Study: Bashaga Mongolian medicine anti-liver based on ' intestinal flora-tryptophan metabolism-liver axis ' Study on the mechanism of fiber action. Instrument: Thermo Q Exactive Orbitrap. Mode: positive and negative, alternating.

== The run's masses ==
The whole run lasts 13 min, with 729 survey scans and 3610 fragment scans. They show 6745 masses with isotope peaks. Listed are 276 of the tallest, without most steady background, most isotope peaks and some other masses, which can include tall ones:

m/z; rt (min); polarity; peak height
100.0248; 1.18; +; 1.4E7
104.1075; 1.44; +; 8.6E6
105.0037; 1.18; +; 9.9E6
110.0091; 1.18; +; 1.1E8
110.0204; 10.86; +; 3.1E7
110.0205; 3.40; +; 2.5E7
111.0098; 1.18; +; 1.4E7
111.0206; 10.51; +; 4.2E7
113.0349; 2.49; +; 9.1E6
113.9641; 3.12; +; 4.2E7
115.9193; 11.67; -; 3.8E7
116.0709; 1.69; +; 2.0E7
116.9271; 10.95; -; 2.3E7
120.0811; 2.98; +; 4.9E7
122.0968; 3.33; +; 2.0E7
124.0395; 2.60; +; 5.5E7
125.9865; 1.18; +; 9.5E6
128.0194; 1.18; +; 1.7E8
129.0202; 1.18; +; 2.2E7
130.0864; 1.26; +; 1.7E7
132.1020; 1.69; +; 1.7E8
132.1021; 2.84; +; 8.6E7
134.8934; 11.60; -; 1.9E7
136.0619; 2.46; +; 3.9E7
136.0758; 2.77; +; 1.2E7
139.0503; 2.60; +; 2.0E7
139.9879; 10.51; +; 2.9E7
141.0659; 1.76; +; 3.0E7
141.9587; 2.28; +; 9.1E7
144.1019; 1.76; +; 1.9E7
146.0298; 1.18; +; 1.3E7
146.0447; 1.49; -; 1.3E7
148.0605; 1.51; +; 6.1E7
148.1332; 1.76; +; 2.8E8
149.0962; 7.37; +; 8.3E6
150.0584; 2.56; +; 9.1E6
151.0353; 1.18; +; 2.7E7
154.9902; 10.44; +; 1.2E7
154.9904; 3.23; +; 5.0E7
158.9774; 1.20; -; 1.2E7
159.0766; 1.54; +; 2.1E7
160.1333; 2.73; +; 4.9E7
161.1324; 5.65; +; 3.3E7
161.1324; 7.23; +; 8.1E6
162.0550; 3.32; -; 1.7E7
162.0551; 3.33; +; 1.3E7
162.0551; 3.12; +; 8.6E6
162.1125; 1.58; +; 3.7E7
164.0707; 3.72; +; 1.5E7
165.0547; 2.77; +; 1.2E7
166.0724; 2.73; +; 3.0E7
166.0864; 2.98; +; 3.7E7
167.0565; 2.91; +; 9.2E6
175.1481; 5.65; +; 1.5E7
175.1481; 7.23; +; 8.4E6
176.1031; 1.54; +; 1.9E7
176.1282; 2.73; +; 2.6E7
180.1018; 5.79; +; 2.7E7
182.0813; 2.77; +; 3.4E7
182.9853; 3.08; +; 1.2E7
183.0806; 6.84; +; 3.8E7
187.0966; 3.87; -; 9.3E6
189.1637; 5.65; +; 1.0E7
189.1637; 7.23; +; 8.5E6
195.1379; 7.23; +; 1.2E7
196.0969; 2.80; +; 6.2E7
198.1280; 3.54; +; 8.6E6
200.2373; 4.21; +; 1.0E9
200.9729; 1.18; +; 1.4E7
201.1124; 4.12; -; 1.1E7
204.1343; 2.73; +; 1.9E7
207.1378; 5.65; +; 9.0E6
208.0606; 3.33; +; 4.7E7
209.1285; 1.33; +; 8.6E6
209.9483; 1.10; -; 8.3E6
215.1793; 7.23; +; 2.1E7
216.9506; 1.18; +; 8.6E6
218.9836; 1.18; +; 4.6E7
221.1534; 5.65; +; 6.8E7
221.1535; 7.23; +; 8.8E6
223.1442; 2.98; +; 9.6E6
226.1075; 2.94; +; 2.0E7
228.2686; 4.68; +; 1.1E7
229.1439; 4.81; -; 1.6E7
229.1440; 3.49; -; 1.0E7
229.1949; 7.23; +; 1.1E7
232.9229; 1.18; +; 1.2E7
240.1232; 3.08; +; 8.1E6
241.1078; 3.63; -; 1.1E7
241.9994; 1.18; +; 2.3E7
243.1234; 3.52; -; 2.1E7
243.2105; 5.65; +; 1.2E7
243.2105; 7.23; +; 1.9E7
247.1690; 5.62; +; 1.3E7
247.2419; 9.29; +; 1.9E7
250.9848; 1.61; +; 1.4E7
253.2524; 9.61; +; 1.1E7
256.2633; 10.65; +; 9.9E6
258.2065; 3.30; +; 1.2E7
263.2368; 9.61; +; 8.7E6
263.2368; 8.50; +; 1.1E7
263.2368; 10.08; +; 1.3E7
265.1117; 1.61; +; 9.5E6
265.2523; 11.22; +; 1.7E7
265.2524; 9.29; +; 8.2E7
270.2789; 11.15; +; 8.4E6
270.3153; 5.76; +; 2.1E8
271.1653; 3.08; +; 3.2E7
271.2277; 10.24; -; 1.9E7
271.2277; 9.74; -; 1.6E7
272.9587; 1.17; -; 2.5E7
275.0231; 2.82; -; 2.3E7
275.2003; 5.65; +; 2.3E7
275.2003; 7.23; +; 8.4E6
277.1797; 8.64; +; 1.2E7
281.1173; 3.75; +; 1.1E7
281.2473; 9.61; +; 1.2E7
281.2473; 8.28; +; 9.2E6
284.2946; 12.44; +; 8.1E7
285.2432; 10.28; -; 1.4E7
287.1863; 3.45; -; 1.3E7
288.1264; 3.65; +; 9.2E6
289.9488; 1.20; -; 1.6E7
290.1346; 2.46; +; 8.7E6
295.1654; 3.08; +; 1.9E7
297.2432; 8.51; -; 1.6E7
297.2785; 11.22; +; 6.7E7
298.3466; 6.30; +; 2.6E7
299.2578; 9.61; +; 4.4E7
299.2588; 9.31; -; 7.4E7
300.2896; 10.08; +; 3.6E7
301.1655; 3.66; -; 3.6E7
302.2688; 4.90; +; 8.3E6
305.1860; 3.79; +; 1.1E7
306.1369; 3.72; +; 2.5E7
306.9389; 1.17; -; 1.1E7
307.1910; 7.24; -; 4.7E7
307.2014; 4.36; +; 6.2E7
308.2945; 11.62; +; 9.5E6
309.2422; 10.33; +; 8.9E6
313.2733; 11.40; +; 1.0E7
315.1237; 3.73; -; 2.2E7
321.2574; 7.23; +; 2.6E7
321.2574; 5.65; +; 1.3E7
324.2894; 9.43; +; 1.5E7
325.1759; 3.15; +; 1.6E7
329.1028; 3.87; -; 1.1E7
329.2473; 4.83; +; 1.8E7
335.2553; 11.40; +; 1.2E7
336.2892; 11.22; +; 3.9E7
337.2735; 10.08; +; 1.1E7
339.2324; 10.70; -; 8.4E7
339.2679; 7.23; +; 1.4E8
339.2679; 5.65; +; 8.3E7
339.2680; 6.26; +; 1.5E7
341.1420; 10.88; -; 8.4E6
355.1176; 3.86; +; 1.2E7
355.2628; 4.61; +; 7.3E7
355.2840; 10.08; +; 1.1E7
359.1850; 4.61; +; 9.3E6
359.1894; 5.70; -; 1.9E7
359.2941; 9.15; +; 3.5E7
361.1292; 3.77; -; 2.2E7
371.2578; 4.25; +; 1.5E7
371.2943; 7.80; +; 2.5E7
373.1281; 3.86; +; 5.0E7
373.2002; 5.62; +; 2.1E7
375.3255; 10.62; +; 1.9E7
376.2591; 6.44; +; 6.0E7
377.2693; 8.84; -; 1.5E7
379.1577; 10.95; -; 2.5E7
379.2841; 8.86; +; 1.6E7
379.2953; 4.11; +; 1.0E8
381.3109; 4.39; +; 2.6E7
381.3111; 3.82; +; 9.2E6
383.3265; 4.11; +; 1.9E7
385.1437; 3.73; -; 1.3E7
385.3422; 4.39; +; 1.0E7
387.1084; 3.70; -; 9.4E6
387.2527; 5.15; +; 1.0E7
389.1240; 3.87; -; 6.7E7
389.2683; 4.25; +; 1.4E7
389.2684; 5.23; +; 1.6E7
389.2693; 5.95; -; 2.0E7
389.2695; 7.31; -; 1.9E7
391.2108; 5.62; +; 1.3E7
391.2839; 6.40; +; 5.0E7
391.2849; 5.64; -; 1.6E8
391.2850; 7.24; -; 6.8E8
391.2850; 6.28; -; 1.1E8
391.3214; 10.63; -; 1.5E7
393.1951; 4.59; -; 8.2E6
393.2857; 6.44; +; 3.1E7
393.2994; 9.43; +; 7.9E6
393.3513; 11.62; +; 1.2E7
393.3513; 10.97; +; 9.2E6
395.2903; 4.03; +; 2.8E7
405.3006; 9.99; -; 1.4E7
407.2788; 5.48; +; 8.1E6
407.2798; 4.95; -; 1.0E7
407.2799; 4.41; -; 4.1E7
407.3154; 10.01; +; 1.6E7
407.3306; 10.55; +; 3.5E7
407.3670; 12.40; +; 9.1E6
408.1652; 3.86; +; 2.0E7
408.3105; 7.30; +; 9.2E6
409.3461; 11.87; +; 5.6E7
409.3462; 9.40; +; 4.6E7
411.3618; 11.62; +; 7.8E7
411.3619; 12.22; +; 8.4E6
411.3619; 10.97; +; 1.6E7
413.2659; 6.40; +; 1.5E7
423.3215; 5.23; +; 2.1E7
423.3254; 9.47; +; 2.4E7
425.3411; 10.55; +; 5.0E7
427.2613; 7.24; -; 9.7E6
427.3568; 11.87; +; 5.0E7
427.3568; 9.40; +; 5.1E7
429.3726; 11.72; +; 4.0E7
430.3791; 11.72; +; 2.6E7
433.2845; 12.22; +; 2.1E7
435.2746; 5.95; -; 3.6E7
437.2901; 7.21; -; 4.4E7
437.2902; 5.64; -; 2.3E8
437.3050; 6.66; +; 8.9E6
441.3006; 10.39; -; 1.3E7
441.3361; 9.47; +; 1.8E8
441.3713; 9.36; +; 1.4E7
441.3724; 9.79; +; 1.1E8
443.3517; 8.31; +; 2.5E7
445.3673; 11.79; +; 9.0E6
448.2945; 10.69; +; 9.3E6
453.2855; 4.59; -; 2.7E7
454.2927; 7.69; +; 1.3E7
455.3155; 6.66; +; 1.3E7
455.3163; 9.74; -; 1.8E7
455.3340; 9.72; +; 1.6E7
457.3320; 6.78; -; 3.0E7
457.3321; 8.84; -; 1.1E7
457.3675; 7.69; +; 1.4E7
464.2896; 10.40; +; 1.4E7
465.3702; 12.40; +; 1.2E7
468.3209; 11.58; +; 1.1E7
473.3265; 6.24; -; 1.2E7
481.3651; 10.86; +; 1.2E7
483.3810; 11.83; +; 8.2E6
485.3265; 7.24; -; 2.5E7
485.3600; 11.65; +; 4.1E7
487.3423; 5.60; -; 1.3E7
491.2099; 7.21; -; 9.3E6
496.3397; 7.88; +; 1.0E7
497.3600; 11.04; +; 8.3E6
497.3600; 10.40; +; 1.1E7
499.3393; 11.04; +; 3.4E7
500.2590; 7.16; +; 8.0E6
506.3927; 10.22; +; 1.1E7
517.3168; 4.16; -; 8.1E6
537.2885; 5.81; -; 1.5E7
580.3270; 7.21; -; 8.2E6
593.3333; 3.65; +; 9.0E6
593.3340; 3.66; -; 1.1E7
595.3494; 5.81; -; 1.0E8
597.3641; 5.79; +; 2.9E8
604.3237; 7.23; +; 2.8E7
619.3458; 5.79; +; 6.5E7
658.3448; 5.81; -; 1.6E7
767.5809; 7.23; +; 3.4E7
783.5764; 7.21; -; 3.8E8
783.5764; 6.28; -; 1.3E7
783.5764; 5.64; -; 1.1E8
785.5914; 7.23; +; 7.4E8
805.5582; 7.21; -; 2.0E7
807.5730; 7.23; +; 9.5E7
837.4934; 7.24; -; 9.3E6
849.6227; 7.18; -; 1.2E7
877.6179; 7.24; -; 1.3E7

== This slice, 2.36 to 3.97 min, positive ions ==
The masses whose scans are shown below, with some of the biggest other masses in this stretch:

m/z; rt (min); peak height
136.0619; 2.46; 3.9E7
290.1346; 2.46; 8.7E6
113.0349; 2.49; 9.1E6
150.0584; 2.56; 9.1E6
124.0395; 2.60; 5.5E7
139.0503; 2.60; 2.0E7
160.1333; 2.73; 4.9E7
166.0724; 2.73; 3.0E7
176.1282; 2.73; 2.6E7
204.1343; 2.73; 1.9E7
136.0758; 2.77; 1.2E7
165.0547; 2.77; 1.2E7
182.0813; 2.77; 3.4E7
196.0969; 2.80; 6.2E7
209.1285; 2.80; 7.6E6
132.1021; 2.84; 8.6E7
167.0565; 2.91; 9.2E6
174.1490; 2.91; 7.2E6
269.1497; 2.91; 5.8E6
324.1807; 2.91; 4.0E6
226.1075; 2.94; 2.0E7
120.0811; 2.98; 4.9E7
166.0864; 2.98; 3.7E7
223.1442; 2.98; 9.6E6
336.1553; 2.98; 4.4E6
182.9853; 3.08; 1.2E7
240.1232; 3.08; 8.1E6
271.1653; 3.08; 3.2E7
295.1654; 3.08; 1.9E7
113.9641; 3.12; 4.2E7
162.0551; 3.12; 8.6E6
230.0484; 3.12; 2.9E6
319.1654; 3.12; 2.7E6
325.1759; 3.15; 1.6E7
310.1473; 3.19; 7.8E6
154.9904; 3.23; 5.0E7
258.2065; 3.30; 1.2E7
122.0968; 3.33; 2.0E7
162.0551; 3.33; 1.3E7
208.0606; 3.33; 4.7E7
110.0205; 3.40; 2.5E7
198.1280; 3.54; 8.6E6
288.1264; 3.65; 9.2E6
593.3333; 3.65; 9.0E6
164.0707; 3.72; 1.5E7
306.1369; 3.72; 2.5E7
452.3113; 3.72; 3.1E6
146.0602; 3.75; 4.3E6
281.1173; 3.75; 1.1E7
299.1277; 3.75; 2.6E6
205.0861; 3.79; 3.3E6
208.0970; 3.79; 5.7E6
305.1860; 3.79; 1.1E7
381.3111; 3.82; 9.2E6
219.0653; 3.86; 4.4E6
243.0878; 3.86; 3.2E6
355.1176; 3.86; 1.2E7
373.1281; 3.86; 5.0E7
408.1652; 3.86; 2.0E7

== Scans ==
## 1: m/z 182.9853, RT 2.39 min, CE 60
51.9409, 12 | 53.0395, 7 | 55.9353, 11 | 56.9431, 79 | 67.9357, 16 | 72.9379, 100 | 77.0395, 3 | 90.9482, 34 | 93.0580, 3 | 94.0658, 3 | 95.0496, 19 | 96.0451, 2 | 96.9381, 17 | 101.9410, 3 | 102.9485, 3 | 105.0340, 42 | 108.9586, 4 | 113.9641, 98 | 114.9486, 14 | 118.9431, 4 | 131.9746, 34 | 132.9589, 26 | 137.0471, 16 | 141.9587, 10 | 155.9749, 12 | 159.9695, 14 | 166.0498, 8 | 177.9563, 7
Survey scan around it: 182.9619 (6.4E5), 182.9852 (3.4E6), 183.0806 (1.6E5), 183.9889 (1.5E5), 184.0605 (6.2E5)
Likely inorganic or metal-containing ion. Estimated probability 0.80.

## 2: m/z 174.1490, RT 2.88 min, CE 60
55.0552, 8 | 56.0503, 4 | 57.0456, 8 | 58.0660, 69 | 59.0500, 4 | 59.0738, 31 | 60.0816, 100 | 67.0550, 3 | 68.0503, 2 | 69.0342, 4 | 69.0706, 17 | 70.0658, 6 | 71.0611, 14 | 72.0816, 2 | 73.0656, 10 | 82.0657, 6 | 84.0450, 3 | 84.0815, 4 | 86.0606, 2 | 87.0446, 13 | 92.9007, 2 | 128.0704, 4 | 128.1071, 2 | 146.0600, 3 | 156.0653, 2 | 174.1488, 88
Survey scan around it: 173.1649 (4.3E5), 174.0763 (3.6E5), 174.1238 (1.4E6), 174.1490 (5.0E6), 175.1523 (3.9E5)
C9H20NO2+; most likely C9H19NO2 as [M+H]+. No structure assigned. Estimated probability 0.71.
Annotated peaks: 174.1488: precursor | 87.0446: C4H7O2+ (C5H13N lost) | 84.0815: C5H10N+ (C4H10O2 lost) | 82.0657: C5H8N+ | 73.0656: C4H9O+ (C5H11NO lost) | 70.0658: C4H8N+ (C5H12O2 lost) | 69.0706: C5H9+ (C4H11NO2 lost) | 69.0342: C4H5O+ | 60.0816: C3H10N+ (C6H10O2 lost) | 58.0660: C3H8N+ (C6H12O2 lost) | 55.0552: C4H7+ (C5H13NO2 lost)
Candidates for C9H19NO2 [M+H]+, with the chance of each: 3-methyl-2-(trimethylammonio)pentanoate, CCC(C)C(C(=O)[O-])[N+](C)(C)C, p=0.17 | [(1S)-1-carboxy-3-methylbutyl]-trimethylazanium, CC(C)CC(C(=O)[O-])[N+](C)(C)C, p=0.11 | other, p=0.72

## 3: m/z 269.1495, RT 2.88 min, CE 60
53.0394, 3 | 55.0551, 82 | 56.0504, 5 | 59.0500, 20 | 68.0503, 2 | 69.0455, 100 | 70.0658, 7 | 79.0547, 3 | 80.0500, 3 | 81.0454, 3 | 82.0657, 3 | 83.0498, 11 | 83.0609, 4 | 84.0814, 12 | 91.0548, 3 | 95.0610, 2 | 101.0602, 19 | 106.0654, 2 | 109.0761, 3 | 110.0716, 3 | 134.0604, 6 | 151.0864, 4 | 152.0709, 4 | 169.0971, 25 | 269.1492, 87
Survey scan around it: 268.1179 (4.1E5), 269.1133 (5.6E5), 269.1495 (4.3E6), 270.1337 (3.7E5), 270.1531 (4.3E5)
Ion formula probably C13H21N2O4+. The call may need more than this one scan. Estimated probability 0.54.
Annotated peaks: 269.1492: precursor | 169.0971: C8H13N2O2+ (C5H8O2 lost) | 152.0709: C8H10NO2+ (C5H11NO2 lost) | 134.0604: C8H8NO+ (C5H13NO3 lost) | 101.0602: C5H9O2+ (C8H12N2O2 lost) | 84.0814: C5H10N+ (C8H11NO4 lost) | 83.0498: C5H7O+ (C8H14N2O3 lost) | 70.0658: C4H8N+ (C9H13NO4 lost) | 69.0455: C3H5N2+ | 59.0500: C3H7O+ | 56.0504: C3H6N+ | 55.0551: C4H7+

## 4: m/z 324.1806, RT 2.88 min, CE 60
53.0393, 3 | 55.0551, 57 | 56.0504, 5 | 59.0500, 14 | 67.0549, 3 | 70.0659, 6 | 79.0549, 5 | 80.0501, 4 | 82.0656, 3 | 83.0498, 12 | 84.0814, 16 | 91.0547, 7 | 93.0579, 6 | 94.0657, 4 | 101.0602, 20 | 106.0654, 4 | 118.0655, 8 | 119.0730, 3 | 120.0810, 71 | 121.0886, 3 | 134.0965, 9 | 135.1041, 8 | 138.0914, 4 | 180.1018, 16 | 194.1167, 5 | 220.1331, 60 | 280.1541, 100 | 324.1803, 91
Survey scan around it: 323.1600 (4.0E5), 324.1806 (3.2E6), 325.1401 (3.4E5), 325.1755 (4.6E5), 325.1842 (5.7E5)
Ion formula C17H26NO5+; adduct and structure open. Estimated probability 0.90.
Annotated peaks: 324.1803: precursor | 180.1018: C10H14NO2+ (C7H12O3 lost) | 138.0914: C8H12NO+ (C9H14O4 lost) | 134.0965: C9H12N+ (C8H14O5 lost) | 120.0810: C8H10N+ | 118.0655: C8H8N+ | 101.0602: C5H9O2+ | 91.0547: C7H7+ | 84.0814: C5H10N+ | 83.0498: C5H7O+ | 80.0501: C5H6N+ | 79.0549: C6H7+ | 70.0659: C4H8N+ | 59.0500: C3H7O+ | 56.0504: C3H6N+ | 55.0551: C4H7+

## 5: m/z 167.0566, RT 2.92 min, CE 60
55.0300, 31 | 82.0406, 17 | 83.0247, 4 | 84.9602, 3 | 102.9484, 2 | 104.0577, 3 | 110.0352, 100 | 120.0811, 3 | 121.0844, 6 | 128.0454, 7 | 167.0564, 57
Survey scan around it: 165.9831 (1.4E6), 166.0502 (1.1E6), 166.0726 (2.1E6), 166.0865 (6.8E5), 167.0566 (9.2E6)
Tentatively 1-Methylxanthine, Cn1c(=O)[nH]c2nc[nH]c2c1=O (C6H6N4O2, [M+H]+). Estimated probability 0.67. Class: Imidazopyrimidines.
Annotated peaks: 167.0564: precursor | 128.0454: C4H6N3O2+ (C2HN lost) | 110.0352: C4H4N3O+ (C2H3NO lost) | 83.0247: C3H3N2O+ (C3H4N2O lost) | 82.0406: C3H4N3+ (C3H3NO2 lost) | 55.0300: C2H3N2+ (C4H4N2O2 lost)
Candidates for C6H6N4O2 [M+H]+, with the chance of each: 1-Methylxanthine, Cn1c(=O)[nH]c2nc[nH]c2c1=O, p=0.67 | other, p=0.33

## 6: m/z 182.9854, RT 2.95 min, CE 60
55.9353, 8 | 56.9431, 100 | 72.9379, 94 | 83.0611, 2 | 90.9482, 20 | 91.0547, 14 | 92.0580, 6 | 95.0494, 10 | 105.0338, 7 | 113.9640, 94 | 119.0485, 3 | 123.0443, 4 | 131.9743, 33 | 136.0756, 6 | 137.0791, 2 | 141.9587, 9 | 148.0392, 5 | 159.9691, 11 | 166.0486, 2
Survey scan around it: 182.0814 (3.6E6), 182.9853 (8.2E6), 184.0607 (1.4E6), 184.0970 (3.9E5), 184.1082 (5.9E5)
Likely inorganic or metal-containing ion. Estimated probability 0.80.

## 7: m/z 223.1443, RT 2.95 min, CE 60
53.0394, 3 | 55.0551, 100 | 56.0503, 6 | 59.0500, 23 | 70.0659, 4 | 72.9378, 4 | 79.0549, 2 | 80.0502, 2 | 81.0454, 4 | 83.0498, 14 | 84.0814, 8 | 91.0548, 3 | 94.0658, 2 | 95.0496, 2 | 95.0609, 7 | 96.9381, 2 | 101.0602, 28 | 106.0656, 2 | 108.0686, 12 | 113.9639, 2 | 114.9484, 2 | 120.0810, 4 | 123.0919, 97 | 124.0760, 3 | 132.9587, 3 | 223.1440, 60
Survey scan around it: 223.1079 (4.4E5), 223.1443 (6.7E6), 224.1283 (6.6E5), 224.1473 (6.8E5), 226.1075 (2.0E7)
Ion formula probably C12H19N2O2+. Estimated probability 0.75.
Annotated peaks: 223.1440: precursor | 123.0919: C7H11N2+ (C5H8O2 lost) | 120.0810: C8H10N+ (C4H9NO2 lost) | 108.0686: C6H8N2+• | 101.0602: C5H9O2+ (C7H10N2 lost) | 95.0609: C5H7N2+ (C7H12O2 lost) | 84.0814: C5H10N+ (C7H9NO2 lost) | 83.0498: C5H7O+ (C7H12N2O lost) | 70.0659: C4H8N+ (C8H11NO2 lost) | 59.0500: C3H7O+ (C9H12N2O lost) | 56.0503: C3H6N+ (C9H13NO2 lost) | 55.0551: C4H7+ (C8H12N2O2 lost)

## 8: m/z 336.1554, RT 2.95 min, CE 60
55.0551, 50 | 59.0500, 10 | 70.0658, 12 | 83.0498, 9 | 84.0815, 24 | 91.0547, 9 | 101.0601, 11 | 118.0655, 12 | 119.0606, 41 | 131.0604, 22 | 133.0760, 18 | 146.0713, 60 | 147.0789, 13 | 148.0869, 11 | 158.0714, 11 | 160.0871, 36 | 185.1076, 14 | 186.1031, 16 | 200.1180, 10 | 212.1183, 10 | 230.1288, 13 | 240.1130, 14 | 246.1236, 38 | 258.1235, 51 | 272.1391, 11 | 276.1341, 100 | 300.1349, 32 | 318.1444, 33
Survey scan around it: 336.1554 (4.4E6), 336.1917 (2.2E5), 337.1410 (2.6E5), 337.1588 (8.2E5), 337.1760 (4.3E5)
Neutral losses: 2 H2O to 300.1349, C8H13NO5 to 133.0760. By mass alone: 160.0871 C9H10N3+, 158.0714 C9H8N3+, 131.0604 C8H7N2+, 119.0606 C7H7N2+, 118.0655 C8H8N+, 101.0601 C5H9O2+, 91.0547 C7H7+, 84.0815 C5H10N+, 83.0498 C5H7O+, 70.0658 C4H8N+. Formula: undetermined. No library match.

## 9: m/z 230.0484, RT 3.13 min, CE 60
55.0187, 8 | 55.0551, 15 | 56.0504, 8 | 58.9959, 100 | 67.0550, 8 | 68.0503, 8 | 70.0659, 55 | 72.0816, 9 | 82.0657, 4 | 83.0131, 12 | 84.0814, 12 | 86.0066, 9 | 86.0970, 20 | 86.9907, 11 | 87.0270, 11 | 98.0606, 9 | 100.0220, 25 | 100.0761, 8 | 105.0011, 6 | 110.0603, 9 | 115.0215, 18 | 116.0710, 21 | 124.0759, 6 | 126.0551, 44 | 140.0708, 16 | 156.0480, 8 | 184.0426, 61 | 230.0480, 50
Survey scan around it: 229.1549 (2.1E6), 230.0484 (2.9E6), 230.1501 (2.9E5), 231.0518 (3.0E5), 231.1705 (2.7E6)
Ion formula probably C9H12NO4S+. Estimated probability 0.78.
Annotated peaks: 230.0480: precursor | 184.0426: C8H10NO2S+ (CH2O2 lost) | 156.0480: C7H10NOS+ (C2H2O3 lost) | 140.0708: C7H10NO2+ (C2H2O2S lost) | 126.0551: C6H8NO2+ (C3H4O2S lost) | 124.0759: C7H10NO+ (C2H2O3S lost) | 116.0710: C5H10NO2+ (C4H2O2S lost) | 115.0215: C5H7OS+ (C4H5NO3 lost) | 110.0603: C6H8NO+ (C3H4O3S lost) | 105.0011: C3H5O2S+ (C6H7NO2 lost) | 100.0761: C5H10NO+ (C4H2O3S lost) | 100.0220: C4H6NS+ (C5H6O4 lost) | 98.0606: C5H8NO+ (C4H4O3S lost) | 87.0270: C4H7S+ (C5H5NO4 lost) | 86.9907: C3H3OS+ (C6H9NO3 lost) | 86.0066: C3H4NS+ (C6H8O4 lost) | 84.0814: C5H10N+ (C4H2O4S lost) | 83.0131: C4H3O2+ (C5H9NO2S lost) | 70.0659: C4H8N+ (C5H4O4S lost) | 68.0503: C4H6N+ (C5H6O4S lost) | 67.0550: C5H7+ (C4H5NO4S lost) | 58.9959: C2H3S+ (C7H9NO4 lost) | 56.0504: C3H6N+ (C6H6O4S lost) | 55.0551: C4H7+ (C5H5NO4S lost) | 55.0187: C3H3O+ (C6H9NO3S lost)

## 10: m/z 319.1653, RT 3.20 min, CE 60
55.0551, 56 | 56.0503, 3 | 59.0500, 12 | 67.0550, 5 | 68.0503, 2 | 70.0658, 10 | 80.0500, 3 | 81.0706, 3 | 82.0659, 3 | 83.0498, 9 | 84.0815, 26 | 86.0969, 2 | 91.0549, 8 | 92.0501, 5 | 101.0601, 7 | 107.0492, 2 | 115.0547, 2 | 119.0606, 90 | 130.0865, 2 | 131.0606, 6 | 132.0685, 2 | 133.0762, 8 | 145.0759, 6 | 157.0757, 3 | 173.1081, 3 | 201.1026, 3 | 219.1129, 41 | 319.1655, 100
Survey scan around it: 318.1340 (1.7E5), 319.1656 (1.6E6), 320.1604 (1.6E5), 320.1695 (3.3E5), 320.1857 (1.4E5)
By mass alone: 133.0762 C8H9N2+, 131.0606 C8H7N2+, 119.0606 C7H7N2+, 101.0601 C5H9O2+, 92.0501 C6H6N+, 91.0549 C7H7+, 84.0815 C5H10N+, 83.0498 C5H7O+, 70.0658 C4H8N+. Formula: undetermined. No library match.

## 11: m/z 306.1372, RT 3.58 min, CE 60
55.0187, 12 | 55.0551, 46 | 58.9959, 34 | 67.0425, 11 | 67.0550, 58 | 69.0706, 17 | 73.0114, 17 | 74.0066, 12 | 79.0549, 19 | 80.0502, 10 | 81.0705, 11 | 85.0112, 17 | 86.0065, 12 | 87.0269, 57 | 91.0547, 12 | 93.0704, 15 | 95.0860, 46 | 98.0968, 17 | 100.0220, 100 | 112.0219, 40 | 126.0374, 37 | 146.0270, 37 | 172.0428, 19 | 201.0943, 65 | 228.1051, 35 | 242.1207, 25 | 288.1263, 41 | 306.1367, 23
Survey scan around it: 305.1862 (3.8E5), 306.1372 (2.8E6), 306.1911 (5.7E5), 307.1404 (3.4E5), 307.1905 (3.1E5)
Ion formula probably C13H24NO5S+. Estimated probability 0.54.
Annotated peaks: 306.1367: precursor | 201.0943: C10H17O2S+ (C3H7NO3 lost) | 172.0428: C7H10NO2S+ (C6H14O3 lost) | 146.0270: C5H8NO2S+ (C8H16O3 lost) | 126.0374: C6H8NS+ (C7H16O5 lost) | 112.0219: C5H6NS+ (C8H18O5 lost) | 100.0220: C4H6NS+ | 98.0968: C6H12N+ | 95.0860: C7H11+ | 93.0704: C7H9+ | 91.0547: C7H7+ | 87.0269: C4H7S+ | 86.0065: C3H4NS+ | 85.0112: C4H5S+ | 81.0705: C6H9+ | 80.0502: C5H6N+ | 79.0549: C6H7+ | 74.0066: C2H4NS+ | 73.0114: C3H5S+ | 69.0706: C5H9+ | 67.0550: C5H7+ | 58.9959: C2H3S+ | 55.0551: C4H7+ | 55.0187: C3H3O+

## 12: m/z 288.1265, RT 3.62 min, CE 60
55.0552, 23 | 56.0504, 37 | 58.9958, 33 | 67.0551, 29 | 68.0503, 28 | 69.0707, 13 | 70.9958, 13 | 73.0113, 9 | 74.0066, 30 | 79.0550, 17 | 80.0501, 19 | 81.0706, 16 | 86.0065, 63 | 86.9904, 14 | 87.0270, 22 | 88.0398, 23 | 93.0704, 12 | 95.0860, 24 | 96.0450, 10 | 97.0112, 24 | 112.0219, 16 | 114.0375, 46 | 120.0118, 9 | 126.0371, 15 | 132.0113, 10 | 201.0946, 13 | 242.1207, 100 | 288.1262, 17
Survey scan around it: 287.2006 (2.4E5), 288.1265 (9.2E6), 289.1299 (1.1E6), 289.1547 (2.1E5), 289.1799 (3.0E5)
Ion formula probably C13H22NO4S+. Estimated probability 0.80.
Annotated peaks: 288.1262: precursor | 201.0946: C10H17O2S+ (C3H5NO2 lost) | 132.0113: C4H6NO2S+ (C9H16O2 lost) | 126.0371: C6H8NS+ (C7H14O4 lost) | 120.0118: C3H6NO2S+ (C10H16O2 lost) | 114.0375: C5H8NS+ (C8H14O4 lost) | 112.0219: C5H6NS+ (C8H16O4 lost) | 97.0112: C5H5S+ (C8H17NO4 lost) | 96.0450: C5H6NO+ (C8H16O3S lost) | 95.0860: C7H11+ (C6H11NO4S lost) | 93.0704: C7H9+ (C6H13NO4S lost) | 88.0398: C3H6NO2+ | 87.0270: C4H7S+ | 86.9904: C3H3OS+ | 86.0065: C3H4NS+ | 81.0706: C6H9+ | 80.0501: C5H6N+ | 79.0550: C6H7+ | 74.0066: C2H4NS+ | 73.0113: C3H5S+ | 70.9958: C3H3S+ | 69.0707: C5H9+ | 68.0503: C4H6N+ | 67.0551: C5H7+ | 58.9958: C2H3S+ | 56.0504: C3H6N+ | 55.0552: C4H7+

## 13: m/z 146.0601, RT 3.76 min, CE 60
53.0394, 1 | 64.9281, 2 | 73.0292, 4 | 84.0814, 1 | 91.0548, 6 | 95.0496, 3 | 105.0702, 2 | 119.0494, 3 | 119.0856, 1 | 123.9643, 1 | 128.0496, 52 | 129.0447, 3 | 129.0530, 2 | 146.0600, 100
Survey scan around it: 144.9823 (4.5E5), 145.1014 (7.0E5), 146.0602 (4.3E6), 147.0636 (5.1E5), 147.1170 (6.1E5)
Ion formula C9H8NO+; adduct and structure open. Estimated probability 1.00.
Annotated peaks: 146.0600: precursor | 128.0496: C9H6N+ (H2O lost) | 119.0494: C8H7O+ (HCN lost) | 91.0548: C7H7+ (C2HNO lost)

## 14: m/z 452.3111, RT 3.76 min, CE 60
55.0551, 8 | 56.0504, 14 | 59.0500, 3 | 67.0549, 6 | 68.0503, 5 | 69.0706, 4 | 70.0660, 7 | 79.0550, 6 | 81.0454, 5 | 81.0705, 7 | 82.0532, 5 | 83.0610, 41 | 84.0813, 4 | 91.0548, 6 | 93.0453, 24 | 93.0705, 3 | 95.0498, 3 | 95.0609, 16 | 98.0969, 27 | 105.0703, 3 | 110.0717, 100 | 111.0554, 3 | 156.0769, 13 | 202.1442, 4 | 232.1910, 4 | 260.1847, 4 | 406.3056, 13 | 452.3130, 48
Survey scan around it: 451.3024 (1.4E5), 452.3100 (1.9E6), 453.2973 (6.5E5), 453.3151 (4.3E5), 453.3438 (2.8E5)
C24H42N3O5+; most likely C24H41N3O5 as [M+H]+. No structure assigned. Estimated probability 0.89. Class: Carboxylic acids and derivatives.
Annotated peaks: 452.3130: precursor | 156.0769: C6H10N3O2+ | 110.0717: C5H8N3+ | 98.0969: C6H12N+ | 95.0609: C5H7N2+ | 93.0453: C5H5N2+ | 91.0548: C7H7+ | 83.0610: C4H7N2+ | 81.0705: C6H9+ | 81.0454: C4H5N2+ | 79.0550: C6H7+ | 70.0660: C4H8N+ | 68.0503: C4H6N+ | 67.0549: C5H7+ | 56.0504: C3H6N+ | 55.0551: C4H7+
Candidates for C24H41N3O5 [M+H]+, with the chance of each: O=C(O)CCCCCCCCCCCCCCCCC(=O)NC(Cc1cnc[nH]1)C(=O)O (in silico), p=0.09 | O=C(CCCCCCCC1OC1CCCCCCCCO)NC(Cc1cnc[nH]1)C(=O)O (in silico), p=0.05 | other, p=0.86

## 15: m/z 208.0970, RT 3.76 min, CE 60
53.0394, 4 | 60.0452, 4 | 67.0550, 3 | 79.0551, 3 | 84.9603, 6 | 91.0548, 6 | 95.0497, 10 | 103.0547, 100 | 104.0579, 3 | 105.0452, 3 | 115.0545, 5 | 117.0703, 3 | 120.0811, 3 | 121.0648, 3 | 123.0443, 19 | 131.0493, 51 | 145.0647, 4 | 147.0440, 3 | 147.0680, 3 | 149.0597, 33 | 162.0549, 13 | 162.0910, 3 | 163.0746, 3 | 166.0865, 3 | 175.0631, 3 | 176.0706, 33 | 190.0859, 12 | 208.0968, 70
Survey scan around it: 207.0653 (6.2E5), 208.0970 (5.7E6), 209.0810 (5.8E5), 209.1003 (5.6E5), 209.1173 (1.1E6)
Ion formula C11H14NO3+; adduct and structure open. Estimated probability 0.98.
Annotated peaks: 208.0968: precursor | 176.0706: C10H10NO2+ (CH4O lost) | 162.0549: C9H8NO2+ (C2H6O lost) | 149.0597: C9H9O2+ (C2H5NO lost) | 131.0493: C9H7O+ (C2H7NO2 lost) | 123.0443: C7H7O2+ (C4H7NO lost) | 115.0545: C9H7+ (C2H7NO3 lost) | 103.0547: C8H7+ (C3H7NO3 lost) | 95.0497: C6H7O+ (C5H7NO2 lost) | 91.0548: C7H7+ (C4H7NO3 lost) | 60.0452: C2H6NO+ (C9H8O2 lost)

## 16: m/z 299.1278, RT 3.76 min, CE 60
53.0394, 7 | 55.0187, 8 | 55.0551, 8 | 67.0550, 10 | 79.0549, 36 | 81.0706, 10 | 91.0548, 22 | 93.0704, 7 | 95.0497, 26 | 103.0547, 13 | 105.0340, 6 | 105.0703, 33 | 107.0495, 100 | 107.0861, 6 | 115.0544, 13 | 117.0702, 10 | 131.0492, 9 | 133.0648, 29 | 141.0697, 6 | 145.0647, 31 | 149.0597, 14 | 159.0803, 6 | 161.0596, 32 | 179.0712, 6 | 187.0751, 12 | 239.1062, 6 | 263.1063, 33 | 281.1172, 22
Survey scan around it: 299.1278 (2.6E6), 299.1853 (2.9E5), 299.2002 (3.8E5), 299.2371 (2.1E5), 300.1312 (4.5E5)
[M+H]+ of C18H18O4: Enterolactone, O=C1OCC(Cc2cccc(O)c2)C1Cc1cccc(O)c1, or an isomer much like it. Estimated probability 0.95.
Annotated peaks: 179.0712: C10H11O3+ (C8H8O lost) | 161.0596: C10H9O2+ (C8H10O2 lost) | 159.0803: C11H11O+ (C7H8O3 lost) | 149.0597: C9H9O2+ (C9H10O2 lost) | 145.0647: C10H9O+ (C8H10O3 lost) | 141.0697: C11H9+ (C7H10O4 lost) | 133.0648: C9H9O+ (C9H10O3 lost) | 131.0492: C9H7O+ (C9H12O3 lost) | 117.0702: C9H9+ (C9H10O4 lost) | 115.0544: C9H7+ (C9H12O4 lost) | 107.0861: C8H11+ (C10H8O4 lost) | 107.0495: C7H7O+ (C11H12O3 lost) | 105.0703: C8H9+ (C10H10O4 lost) | 105.0340: C7H5O+ (C11H14O3 lost) | 103.0547: C8H7+ (C10H12O4 lost) | 95.0497: C6H7O+ | 93.0704: C7H9+ | 91.0548: C7H7+ | 81.0706: C6H9+ | 79.0549: C6H7+ | 67.0550: C5H7+ | 55.0551: C4H7+ | 55.0187: C3H3O+ | 53.0394: C4H5+
Candidates for C18H18O4 [M+H]+, with the chance of each: Enterolactone, O=C1OCC(Cc2cccc(O)c2)C1Cc1cccc(O)c1, p=0.32 | 4,5-bis[(3-hydroxyphenyl)methyl]oxolan-3-one, O=C1COC(Cc2cccc(O)c2)C1Cc1cccc(O)c1, p=0.21 | 4,4-bis[(3-hydroxyphenyl)methyl]oxolan-2-one, O=C1CC(Cc2cccc(O)c2)(Cc2cccc(O)c2)CO1, p=0.06 | other, p=0.41

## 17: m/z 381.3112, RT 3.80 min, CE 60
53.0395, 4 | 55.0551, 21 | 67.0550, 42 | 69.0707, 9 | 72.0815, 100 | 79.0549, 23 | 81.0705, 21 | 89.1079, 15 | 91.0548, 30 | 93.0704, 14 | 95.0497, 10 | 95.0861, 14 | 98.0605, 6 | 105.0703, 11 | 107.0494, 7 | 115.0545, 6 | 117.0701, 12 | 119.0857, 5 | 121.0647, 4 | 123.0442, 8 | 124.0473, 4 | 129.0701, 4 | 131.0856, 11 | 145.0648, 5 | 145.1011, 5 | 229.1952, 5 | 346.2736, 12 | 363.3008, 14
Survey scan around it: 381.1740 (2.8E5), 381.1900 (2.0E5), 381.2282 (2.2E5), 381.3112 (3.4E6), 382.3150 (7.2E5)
C22H41N2O3+; most likely C22H40N2O3 as [M+H]+. No structure assigned. Estimated probability 0.74.
Annotated peaks: 145.1011: C11H13+ | 145.0648: C10H9O+ | 131.0856: C10H11+ | 129.0701: C10H9+ | 123.0442: C7H7O2+ | 119.0857: C9H11+ | 117.0701: C9H9+ | 115.0545: C9H7+ | 107.0494: C7H7O+ | 105.0703: C8H9+ | 98.0605: C5H8NO+ | 95.0861: C7H11+ | 95.0497: C6H7O+ | 93.0704: C7H9+ | 91.0548: C7H7+ | 89.1079: C4H13N2+ | 81.0705: C6H9+ | 79.0549: C6H7+ | 72.0815: C4H10N+ | 69.0707: C5H9+ | 67.0550: C5H7+ | 55.0551: C4H7+ | 53.0395: C4H5+

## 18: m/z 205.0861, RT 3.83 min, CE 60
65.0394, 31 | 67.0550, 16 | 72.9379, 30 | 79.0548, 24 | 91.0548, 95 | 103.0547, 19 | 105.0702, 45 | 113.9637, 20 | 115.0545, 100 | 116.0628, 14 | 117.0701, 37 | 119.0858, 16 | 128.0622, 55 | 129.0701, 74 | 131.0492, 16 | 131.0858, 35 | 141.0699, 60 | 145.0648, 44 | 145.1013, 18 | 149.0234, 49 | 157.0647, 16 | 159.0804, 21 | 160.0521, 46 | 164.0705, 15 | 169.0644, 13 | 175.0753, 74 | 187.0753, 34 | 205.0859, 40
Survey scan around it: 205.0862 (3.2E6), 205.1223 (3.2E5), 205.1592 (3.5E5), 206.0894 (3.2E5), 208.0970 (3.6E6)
Ion formula C12H13O3+; adduct and structure open. Estimated probability 0.99.
Annotated peaks: 205.0859: precursor | 187.0753: C12H11O2+ (H2O lost) | 175.0753: C11H11O2+ (CH2O lost) | 160.0521: C10H8O2+• | 159.0804: C11H11O+ (CH2O2 lost) | 157.0647: C11H9O+ (CH4O2 lost) | 149.0234: C8H5O3+ (C4H8 lost) | 145.0648: C10H9O+ (C2H4O2 lost) | 141.0699: C11H9+ (CH2O2 + H2O lost) | 131.0858: C10H11+ (C2H2O3 lost) | 131.0492: C9H7O+ (C3H6O2 lost) | 129.0701: C10H9+ (C2H4O3 lost) | 128.0622: C10H8+• | 119.0858: C9H11+ (C3H2O3 lost) | 117.0701: C9H9+ (C3H4O3 lost) | 116.0628: C9H8+• | 115.0545: C9H7+ (C3H6O3 lost) | 105.0702: C8H9+ (C4H4O3 lost) | 103.0547: C8H7+ (C4H6O3 lost) | 91.0548: C7H7+ (C5H6O3 lost) | 79.0548: C6H7+ (C6H6O3 lost) | 67.0550: C5H7+ (C7H6O3 lost) | 65.0394: C5H5+ (C7H8O3 lost)

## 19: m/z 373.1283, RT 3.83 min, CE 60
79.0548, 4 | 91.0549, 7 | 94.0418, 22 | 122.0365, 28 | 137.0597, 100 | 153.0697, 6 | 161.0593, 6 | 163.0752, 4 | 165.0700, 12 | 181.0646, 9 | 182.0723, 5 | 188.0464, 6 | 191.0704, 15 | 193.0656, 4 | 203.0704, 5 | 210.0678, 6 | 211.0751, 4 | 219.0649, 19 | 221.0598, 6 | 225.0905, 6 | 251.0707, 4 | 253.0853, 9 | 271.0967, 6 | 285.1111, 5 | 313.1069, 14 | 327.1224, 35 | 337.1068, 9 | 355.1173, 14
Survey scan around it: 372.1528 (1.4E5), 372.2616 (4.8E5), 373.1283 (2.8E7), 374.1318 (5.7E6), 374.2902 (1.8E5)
Ion formula probably C20H21O7+. Estimated probability 0.86.
Annotated peaks: 271.0967: C16H15O4+ (C4H6O3 lost) | 221.0598: C15H9O2+ (C5H12O5 lost) | 203.0704: C12H11O3+ (C8H10O4 lost) | 193.0656: C14H9O+ (C6H12O6 lost) | 191.0704: C11H11O3+ (C9H10O4 lost) | 181.0646: C13H9O+ (C7H12O6 lost) | 165.0700: C13H9+ | 163.0752: C10H11O2+ | 153.0697: C12H9+ | 137.0597: C8H9O2+ | 122.0365: C7H6O2+• | 94.0418: C6H6O+• | 91.0549: C7H7+ | 79.0548: C6H7+

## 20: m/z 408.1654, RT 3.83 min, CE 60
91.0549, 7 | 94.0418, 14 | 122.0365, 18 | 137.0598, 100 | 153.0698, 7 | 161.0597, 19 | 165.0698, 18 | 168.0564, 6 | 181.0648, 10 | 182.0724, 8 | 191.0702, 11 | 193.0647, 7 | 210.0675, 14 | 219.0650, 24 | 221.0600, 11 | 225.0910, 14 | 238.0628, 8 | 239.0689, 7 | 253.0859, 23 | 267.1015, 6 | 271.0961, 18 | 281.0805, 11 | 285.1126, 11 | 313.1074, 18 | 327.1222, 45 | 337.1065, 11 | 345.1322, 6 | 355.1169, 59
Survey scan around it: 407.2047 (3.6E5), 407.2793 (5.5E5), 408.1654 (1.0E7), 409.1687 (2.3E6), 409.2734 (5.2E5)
C20H26NO8+; most likely C20H22O8 as [M+NH4]+. No structure assigned. Estimated probability 0.90.
Annotated peaks: 313.1074: C18H17O5+ | 285.1126: C17H17O4+ (C3H9NO4 lost) | 225.0910: C15H13O2+ (C5H13NO6 lost) | 221.0600: C15H9O2+ | 210.0675: C14H10O2+• | 193.0647: C14H9O+ | 191.0702: C11H11O3+ | 181.0648: C13H9O+ | 165.0698: C13H9+ | 161.0597: C10H9O2+ | 153.0698: C12H9+ | 137.0598: C8H9O2+ | 122.0365: C7H6O2+• | 94.0418: C6H6O+• | 91.0549: C7H7+

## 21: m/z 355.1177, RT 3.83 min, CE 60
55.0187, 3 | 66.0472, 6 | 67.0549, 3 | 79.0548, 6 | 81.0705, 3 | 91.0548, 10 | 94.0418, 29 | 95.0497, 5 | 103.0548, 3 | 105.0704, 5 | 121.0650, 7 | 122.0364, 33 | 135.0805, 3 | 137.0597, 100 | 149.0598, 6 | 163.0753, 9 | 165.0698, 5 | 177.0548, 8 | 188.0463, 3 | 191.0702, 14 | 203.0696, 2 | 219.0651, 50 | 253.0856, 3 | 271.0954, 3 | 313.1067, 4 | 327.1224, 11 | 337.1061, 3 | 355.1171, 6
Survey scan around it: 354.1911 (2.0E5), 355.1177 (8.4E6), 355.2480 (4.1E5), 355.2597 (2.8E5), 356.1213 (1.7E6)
Elutes with scan 20, and the two masses fit one molecule, C20H22O8, as [M+NH4]+ there and [M+H-2H2O]+ here. The ion is then C20H19O6+.
Annotated peaks: 355.1171: precursor | 219.0651: C12H11O4+ (C8H8O2 lost) | 191.0702: C11H11O3+ (C9H8O3 lost) | 177.0548: C10H9O3+ (C10H10O3 lost) | 165.0698: C13H9+ (C7H10O6 lost) | 163.0753: C10H11O2+ (C10H8O4 lost) | 149.0598: C9H9O2+ | 137.0597: C8H9O2+ | 122.0364: C7H6O2+• | 121.0650: C8H9O+ | 105.0704: C8H9+ | 95.0497: C6H7O+ | 94.0418: C6H6O+• | 91.0548: C7H7+ | 79.0548: C6H7+

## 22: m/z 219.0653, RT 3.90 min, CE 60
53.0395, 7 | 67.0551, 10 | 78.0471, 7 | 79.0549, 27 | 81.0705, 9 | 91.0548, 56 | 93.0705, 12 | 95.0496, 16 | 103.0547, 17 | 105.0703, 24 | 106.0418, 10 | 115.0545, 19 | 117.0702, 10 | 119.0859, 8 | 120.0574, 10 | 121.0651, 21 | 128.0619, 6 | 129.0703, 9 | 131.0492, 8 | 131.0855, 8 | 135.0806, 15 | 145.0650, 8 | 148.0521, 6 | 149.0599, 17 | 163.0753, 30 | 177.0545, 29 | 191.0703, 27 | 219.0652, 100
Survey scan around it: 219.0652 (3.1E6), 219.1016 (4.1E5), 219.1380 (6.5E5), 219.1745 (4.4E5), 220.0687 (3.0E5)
Ion formula C12H11O4+; adduct and structure open. Estimated probability 0.99.
Annotated peaks: 219.0652: precursor | 191.0703: C11H11O3+ (CO lost) | 177.0545: C10H9O3+ (C2H2O lost) | 163.0753: C10H11O2+ (C2O2 lost) | 149.0599: C9H9O2+ (C3H2O2 lost) | 148.0521: C9H8O2+• | 145.0650: C10H9O+ (C2H2O3 lost) | 135.0806: C9H11O+ (C3O3 lost) | 131.0855: C10H11+ (C2O4 lost) | 131.0492: C9H7O+ (C3H4O3 lost) | 129.0703: C10H9+ (C2H2O4 lost) | 128.0619: C10H8+• | 121.0651: C8H9O+ (C4H2O3 lost) | 120.0574: C8H8O+• | 119.0859: C9H11+ (C3O4 lost) | 117.0702: C9H9+ (C3H2O4 lost) | 115.0545: C9H7+ (C3H4O4 lost) | 106.0418: C7H6O+• | 105.0703: C8H9+ (C4H2O4 lost) | 103.0547: C8H7+ (C4H4O4 lost) | 95.0496: C6H7O+ (C6H4O3 lost) | 91.0548: C7H7+ (C5H4O4 lost) | 79.0549: C6H7+ (C6H4O4 lost) | 78.0471: C6H6+• | 67.0551: C5H7+ (C7H4O4 lost) | 53.0395: C4H5+ (C8H6O4 lost)

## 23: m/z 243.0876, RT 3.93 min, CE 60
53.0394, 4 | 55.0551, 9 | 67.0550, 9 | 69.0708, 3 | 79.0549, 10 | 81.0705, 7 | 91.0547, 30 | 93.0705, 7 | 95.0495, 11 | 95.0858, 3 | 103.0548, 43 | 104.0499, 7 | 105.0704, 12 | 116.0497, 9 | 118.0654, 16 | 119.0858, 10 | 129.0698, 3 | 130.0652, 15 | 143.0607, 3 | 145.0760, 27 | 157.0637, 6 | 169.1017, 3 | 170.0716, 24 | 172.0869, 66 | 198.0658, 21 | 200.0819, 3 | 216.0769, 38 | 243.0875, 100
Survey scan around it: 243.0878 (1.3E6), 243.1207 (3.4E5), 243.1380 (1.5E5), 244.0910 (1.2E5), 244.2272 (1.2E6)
C12H10N4O2, seen as [M+H]+; assigned to lumichrome, Cc1cc2nc3[nH]c(=O)[nH]c(=O)c3nc2cc1C. Estimated probability 0.94.
Annotated peaks: 243.0875: precursor | 216.0769: C11H10N3O2+ (HCN lost) | 200.0819: C11H10N3O+ (HNCO lost) | 172.0869: C10H10N3+ (C2HNO2 lost) | 170.0716: C10H8N3+ (C2H3NO2 lost) | 145.0760: C9H9N2+ (C3H2N2O2 lost) | 143.0607: C9H7N2+ (C3H4N2O2 lost) | 130.0652: C9H8N+ (C3H3N3O2 lost) | 129.0698: C10H9+ (C2H2N4O2 lost) | 119.0858: C9H11+ (C3N4O2 lost) | 118.0654: C8H8N+ (C4H3N3O2 lost) | 116.0497: C8H6N+ (C4H5N3O2 lost) | 105.0704: C8H9+ (C4H2N4O2 lost) | 104.0499: C7H6N+ (C5H5N3O2 lost) | 103.0548: C8H7+ (C4H4N4O2 lost) | 95.0495: C6H7O+ (C6H4N4O lost) | 91.0547: C7H7+ (C5H4N4O2 lost) | 79.0549: C6H7+ (C6H4N4O2 lost) | 67.0550: C5H7+ (C7H4N4O2 lost) | 55.0551: C4H7+ (C8H4N4O2 lost) | 53.0394: C4H5+ (C8H6N4O2 lost)
Candidates for C12H10N4O2 [M+H]+, with the chance of each: lumichrome, Cc1cc2nc3[nH]c(=O)[nH]c(=O)c3nc2cc1C, p=0.94 | other, p=0.06

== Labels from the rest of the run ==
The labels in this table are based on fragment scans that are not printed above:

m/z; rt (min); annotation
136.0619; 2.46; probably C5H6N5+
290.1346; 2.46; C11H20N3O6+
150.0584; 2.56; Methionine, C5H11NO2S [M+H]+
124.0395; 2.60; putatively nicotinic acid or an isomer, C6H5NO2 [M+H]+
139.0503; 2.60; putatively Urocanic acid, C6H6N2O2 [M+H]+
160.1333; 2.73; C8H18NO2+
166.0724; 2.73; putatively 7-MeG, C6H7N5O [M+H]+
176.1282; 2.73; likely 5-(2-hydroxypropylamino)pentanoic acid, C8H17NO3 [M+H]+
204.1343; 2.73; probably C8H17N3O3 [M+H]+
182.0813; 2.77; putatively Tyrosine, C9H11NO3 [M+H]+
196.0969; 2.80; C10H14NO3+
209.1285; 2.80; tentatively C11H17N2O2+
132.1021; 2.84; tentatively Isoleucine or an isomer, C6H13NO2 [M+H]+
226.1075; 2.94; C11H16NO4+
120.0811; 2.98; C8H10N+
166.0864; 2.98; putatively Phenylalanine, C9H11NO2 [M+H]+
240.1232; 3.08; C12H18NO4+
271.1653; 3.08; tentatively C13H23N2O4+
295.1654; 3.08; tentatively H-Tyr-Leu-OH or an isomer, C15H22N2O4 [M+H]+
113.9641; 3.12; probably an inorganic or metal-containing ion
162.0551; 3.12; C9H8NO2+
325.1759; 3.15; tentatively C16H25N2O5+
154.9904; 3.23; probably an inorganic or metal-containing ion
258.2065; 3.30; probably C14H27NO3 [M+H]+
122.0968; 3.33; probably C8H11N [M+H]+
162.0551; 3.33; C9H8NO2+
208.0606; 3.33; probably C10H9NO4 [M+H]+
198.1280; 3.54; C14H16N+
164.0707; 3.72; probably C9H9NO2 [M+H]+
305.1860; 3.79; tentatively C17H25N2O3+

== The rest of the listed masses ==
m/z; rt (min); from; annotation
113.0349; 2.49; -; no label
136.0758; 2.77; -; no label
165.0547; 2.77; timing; probably [M+H-NH3]+ of the molecule that gives 182.0813 (putatively Tyrosine)
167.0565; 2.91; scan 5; tentatively 1-Methylxanthine, C6H6N4O2 [M+H]+
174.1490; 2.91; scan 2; probably C9H19NO2 [M+H]+
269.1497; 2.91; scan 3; tentatively C13H21N2O4+
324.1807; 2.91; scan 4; C17H26NO5+
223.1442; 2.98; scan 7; tentatively C12H19N2O2+
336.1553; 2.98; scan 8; no label
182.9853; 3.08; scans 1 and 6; probably an inorganic or metal-containing ion
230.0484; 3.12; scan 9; tentatively C9H12NO4S+
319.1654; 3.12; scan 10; no label
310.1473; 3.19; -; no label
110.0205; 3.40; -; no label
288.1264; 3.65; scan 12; tentatively C13H22NO4S+
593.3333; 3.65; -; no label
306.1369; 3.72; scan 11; tentatively C13H24NO5S+
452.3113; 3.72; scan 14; probably C24H41N3O5 [M+H]+
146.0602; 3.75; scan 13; C9H8NO+
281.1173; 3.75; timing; probably [M+H-H2O]+ of the molecule that gives 299.1277 (Enterolactone or an isomer)
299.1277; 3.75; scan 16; Enterolactone or an isomer, C18H18O4 [M+H]+
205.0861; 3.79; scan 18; C12H13O3+
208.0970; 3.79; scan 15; C11H14NO3+
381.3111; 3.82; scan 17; probably C22H40N2O3 [M+H]+
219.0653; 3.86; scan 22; C12H11O4+
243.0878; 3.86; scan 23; lumichrome, C12H10N4O2 [M+H]+
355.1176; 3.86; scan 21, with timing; probably [M+H-2H2O]+ of the molecule that gives 408.1652 (C20H22O8)
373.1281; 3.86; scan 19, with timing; probably [M+H-H2O]+ of the molecule that gives 408.1652 (C20H22O8)
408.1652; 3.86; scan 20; probably C20H22O8 [M+NH4]+

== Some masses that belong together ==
- At 2.77 min, 2 masses probably come from one molecule, putatively Tyrosine (C9H11NO3): 182.0813 [M+H]+ and 165.0547 [M+H-NH3]+.
- At 3.75 min, 2 masses probably come from one molecule, Enterolactone or an isomer (C18H18O4): 299.1277 [M+H]+ and 281.1173 [M+H-H2O]+.
- At 3.86 min, 3 masses probably come from one molecule, C20H22O8: 408.1652 [M+NH4]+, 373.1281 [M+H-H2O]+ and 355.1176 [M+H-2H2O]+.